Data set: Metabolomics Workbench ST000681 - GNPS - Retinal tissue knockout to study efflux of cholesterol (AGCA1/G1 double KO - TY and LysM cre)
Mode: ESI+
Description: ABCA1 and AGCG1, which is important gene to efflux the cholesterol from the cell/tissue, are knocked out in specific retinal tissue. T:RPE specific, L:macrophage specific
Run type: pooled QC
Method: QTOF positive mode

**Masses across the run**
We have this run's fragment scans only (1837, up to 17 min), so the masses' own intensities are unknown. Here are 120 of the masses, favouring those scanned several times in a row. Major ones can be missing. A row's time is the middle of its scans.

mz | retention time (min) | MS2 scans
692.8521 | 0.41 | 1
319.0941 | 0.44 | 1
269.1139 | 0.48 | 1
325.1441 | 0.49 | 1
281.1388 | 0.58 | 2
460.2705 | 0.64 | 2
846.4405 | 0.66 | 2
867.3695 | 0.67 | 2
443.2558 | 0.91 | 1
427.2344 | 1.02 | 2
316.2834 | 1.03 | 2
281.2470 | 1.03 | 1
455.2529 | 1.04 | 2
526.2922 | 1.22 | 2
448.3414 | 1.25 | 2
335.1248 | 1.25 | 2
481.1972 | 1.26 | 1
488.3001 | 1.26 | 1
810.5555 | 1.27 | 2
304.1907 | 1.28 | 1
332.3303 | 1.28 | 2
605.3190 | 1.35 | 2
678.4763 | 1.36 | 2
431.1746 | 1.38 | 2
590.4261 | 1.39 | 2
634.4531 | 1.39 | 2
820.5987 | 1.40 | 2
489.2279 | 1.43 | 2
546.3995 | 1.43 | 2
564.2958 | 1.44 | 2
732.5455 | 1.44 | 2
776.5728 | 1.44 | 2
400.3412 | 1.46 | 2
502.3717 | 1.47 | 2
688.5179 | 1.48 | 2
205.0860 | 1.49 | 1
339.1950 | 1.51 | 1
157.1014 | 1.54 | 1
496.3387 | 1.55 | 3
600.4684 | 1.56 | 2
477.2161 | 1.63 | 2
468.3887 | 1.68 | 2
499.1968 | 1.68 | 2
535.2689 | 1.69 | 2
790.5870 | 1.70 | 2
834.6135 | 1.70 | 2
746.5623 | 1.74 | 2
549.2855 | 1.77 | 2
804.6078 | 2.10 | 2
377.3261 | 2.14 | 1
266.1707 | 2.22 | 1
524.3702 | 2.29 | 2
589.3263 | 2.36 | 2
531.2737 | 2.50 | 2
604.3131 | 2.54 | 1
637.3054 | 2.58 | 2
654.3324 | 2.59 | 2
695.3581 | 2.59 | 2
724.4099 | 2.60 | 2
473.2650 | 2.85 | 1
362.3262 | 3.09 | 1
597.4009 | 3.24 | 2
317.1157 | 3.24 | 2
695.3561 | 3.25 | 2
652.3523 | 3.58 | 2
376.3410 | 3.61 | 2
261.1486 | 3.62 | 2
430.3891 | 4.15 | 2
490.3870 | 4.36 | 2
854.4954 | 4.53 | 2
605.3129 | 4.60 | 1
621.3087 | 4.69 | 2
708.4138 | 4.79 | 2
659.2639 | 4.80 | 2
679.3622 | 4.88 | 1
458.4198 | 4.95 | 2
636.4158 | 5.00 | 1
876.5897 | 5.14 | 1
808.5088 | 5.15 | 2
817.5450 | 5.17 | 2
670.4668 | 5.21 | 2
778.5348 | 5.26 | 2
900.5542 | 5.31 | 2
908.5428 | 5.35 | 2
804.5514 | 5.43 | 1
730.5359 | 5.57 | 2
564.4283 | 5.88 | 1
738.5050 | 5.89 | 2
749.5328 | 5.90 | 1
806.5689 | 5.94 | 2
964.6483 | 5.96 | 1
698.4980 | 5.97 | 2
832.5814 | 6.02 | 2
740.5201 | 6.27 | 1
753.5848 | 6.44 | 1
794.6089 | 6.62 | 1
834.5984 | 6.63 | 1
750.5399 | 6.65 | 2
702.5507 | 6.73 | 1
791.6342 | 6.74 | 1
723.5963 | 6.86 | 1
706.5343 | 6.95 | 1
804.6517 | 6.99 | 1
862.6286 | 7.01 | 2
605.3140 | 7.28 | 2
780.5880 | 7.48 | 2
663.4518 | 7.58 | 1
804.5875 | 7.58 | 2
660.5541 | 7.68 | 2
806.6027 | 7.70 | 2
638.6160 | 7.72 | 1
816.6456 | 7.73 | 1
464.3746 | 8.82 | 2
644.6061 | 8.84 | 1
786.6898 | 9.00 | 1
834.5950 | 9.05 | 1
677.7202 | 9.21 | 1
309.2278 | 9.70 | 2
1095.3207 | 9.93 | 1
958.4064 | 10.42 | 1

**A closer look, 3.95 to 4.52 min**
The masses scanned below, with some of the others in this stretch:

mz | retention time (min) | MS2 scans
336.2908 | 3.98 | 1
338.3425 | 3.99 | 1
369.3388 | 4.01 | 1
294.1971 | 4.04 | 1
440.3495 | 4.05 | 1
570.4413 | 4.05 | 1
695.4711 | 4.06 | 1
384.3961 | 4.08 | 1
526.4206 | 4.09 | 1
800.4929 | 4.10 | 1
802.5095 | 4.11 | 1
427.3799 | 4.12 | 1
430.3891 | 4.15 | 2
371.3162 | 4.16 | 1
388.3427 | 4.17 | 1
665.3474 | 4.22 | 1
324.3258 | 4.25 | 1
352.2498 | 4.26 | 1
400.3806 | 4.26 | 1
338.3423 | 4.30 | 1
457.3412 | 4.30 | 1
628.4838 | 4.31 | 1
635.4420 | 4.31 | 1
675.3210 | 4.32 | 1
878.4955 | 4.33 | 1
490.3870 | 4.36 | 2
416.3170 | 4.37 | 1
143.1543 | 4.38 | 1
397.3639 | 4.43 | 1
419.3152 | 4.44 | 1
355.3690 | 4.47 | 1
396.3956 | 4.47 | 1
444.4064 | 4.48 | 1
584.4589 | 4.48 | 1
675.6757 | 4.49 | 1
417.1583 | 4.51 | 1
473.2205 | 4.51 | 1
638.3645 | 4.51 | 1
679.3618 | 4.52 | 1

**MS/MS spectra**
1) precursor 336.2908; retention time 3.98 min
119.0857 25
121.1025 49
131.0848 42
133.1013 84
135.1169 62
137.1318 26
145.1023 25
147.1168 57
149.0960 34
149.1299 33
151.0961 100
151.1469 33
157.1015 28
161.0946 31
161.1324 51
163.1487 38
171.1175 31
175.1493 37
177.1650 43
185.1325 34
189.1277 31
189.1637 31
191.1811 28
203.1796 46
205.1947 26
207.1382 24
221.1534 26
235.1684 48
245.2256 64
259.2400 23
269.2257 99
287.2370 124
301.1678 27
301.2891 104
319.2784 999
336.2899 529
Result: Tentative composition C21H38NO2+. A better scan would help confirm this.

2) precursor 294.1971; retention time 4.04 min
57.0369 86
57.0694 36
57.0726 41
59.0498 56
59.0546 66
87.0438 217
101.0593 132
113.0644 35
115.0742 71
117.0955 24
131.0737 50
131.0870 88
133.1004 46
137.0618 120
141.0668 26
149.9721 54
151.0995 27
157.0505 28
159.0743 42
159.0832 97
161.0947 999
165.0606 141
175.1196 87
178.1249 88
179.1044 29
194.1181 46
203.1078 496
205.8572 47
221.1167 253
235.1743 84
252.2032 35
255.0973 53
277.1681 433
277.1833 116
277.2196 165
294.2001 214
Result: Low-mass fragments fit 87.0438 C4H7O2+, 59.0498 C3H7O+. No confident formula. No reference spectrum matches.

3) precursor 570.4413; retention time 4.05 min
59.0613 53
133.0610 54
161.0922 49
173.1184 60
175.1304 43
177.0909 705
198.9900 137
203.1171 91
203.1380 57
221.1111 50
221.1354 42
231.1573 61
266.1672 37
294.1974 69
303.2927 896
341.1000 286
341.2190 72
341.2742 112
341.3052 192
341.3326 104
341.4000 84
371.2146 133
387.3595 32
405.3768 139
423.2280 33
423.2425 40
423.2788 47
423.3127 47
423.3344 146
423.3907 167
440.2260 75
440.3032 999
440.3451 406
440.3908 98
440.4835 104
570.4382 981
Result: Low-mass fragments fit 173.1184 C9H17O3+, 59.0613 C2H7N2+. No confident formula. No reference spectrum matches.

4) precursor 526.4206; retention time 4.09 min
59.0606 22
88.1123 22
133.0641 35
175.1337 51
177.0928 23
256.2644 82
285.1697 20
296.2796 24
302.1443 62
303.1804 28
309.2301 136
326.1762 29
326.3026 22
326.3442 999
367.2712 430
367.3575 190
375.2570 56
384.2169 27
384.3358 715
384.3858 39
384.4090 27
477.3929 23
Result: Ranked ion formulas (unconfirmed): C29H56N3O5+, score 0.14. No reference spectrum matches.

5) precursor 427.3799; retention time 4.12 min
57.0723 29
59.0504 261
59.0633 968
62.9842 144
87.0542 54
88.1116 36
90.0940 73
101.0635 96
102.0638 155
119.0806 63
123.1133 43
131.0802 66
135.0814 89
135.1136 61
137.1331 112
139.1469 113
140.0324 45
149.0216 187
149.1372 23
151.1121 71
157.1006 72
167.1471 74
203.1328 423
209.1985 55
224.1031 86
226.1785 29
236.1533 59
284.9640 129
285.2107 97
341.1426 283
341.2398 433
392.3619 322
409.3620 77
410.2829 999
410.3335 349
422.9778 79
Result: Low-mass fragments fit 137.1331 C10H17+, 135.0814 C9H11O+. No confident formula. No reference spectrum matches.

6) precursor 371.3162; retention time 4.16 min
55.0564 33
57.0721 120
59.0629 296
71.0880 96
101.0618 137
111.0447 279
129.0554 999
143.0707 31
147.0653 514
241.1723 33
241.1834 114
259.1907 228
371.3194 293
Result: C22H42O4, seen as [M+H]+. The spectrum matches Di(2-ethylhexyl) adipate, CCCCC(CC)COC(=O)CCCCC(=O)OCC(CC)CCCC (MSI level 2). Class: Fatty Acyls.
Assigned peaks: 111.0447: C6H7O2+; 129.0554: C6H9O3+; 147.0653: C6H11O4+; 259.1907: C14H27O4+ (piece *OC(=O)CCCCC(=O)OCC(CC)CCCC); 371.3194: C22H43O4+ (precursor)

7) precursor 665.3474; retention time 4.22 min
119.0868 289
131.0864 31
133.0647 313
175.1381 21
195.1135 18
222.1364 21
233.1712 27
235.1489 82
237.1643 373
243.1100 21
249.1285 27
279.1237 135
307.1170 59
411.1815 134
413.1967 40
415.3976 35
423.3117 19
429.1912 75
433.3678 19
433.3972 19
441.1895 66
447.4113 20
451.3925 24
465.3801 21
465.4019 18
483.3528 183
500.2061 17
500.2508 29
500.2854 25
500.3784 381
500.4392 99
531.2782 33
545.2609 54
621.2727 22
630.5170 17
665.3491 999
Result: Low-mass fragments fit 131.0864 C10H11+, 119.0868 C9H11+. No confident formula. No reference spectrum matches.

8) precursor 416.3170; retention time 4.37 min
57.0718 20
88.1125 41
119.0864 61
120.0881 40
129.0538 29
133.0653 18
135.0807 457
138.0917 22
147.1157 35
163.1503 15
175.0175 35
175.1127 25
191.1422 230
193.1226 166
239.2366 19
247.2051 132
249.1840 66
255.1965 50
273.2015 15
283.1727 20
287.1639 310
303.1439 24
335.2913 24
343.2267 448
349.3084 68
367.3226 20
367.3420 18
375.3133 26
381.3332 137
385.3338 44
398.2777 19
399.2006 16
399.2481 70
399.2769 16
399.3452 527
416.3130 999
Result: Low-mass fragments fit 119.0864 C9H11+, 88.1125 C5H14N+. No confident formula. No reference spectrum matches.

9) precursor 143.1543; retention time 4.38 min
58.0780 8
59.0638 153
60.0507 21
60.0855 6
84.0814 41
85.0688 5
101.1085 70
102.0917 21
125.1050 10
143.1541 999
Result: C8H19N2+; most likely C8H18N2 as [M+H]+. No structure assigned.

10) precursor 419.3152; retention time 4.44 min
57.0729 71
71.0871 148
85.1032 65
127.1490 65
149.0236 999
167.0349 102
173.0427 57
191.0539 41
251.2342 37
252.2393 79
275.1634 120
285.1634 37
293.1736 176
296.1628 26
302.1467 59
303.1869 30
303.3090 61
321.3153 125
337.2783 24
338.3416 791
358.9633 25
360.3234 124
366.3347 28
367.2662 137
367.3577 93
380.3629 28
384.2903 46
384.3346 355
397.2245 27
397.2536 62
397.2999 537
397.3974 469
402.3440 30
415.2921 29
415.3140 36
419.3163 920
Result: The ion is C26H43O4+.

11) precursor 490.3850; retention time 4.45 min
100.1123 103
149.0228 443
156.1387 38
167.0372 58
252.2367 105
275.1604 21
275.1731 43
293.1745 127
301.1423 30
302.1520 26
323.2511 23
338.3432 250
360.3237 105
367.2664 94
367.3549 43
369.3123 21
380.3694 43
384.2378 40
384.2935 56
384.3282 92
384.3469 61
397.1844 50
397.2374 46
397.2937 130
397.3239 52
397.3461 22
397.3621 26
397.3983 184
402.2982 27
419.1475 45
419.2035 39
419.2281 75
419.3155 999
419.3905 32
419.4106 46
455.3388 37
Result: Tentative composition C30H52NO4+. A better scan would help confirm this. (p = 0.59).
Assigned peaks: 100.1123: C6H14N+; 149.0228: C8H5O3+; 293.1745: C17H25O4+; 338.3432: C22H44NO+; 384.3282: C26H42NO+; 384.3469: C23H46NO3+; 419.3155: C26H43O4+
Possible structures for C30H48O4 [M+NH4]+ (probability): Hederagenin, CC1(C)CCC2(C(=O)O)CCC3(C)C(=CCC4C5(C)CCC(O)C(C)(CO)C5CCC43C)C2C1 7%; Maslinic acid, CC1(C)CCC2(C(=O)O)CCC3(C)C(=CCC4C5(C)CC(O)C(O)C(C)(C)C5CCC43C)C2C1 3%; something else 90%

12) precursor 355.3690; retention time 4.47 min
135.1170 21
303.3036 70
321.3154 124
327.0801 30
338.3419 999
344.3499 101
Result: Tentative composition C22H47N2O+. (p = 0.81).
Assigned peaks: 338.3419: C22H44NO+

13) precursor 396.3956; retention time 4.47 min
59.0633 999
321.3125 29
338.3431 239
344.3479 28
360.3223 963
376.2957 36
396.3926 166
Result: Tentative composition C24H50N3O+. Another ion of the same compound would help confirm this. Much of the strong signal is not assigned to this ion.

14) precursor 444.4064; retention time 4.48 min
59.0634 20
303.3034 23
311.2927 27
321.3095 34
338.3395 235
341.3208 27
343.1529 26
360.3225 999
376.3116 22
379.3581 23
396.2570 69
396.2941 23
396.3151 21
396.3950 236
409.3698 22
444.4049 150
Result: Tentative composition C26H54NO4+. A better scan would help confirm this. (p = 0.59)

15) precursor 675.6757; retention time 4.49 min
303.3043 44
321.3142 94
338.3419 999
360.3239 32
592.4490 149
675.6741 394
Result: The ion is C44H87N2O2+. (p = 0.98). Likely class: Fatty Acyls.
Assigned peaks: 303.3043: C22H39+; 321.3142: C22H41O+; 338.3419: C22H44NO+; 675.6741: C44H87N2O2+ (precursor)

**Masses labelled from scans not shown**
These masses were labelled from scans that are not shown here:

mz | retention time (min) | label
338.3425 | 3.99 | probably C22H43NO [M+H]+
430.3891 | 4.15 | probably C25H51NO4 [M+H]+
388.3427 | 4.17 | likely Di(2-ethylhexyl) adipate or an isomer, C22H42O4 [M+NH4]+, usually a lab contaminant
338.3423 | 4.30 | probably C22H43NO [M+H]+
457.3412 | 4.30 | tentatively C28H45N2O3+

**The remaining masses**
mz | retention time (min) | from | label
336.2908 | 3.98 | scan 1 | tentatively C21H38NO2+
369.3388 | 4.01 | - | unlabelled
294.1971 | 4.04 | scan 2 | unlabelled
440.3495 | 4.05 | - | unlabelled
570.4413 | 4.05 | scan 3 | unlabelled
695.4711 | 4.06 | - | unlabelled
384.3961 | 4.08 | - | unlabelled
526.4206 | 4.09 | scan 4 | unlabelled
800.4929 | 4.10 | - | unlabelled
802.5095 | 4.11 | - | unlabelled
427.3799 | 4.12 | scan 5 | unlabelled
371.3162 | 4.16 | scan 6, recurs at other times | putatively Di(2-ethylhexyl) adipate, C22H42O4 [M+H]+, usually a lab contaminant (perhaps background, or a peak's tail)
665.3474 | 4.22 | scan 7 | unlabelled
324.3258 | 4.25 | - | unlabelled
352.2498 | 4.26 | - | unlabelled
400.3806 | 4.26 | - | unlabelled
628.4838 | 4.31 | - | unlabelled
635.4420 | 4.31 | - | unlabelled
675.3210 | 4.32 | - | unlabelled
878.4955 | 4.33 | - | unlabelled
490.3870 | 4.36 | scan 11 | tentatively C30H52NO4+
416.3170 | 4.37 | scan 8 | unlabelled
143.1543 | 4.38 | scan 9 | probably C8H18N2 [M+H]+
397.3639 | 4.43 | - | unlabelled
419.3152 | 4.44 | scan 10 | probably C26H43O4+
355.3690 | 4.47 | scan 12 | tentatively C22H47N2O+
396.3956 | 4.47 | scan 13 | tentatively C24H50N3O+ (the spectrum may be mixed)
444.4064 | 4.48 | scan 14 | tentatively C26H54NO4+
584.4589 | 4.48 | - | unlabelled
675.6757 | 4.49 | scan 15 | C44H87N2O2+
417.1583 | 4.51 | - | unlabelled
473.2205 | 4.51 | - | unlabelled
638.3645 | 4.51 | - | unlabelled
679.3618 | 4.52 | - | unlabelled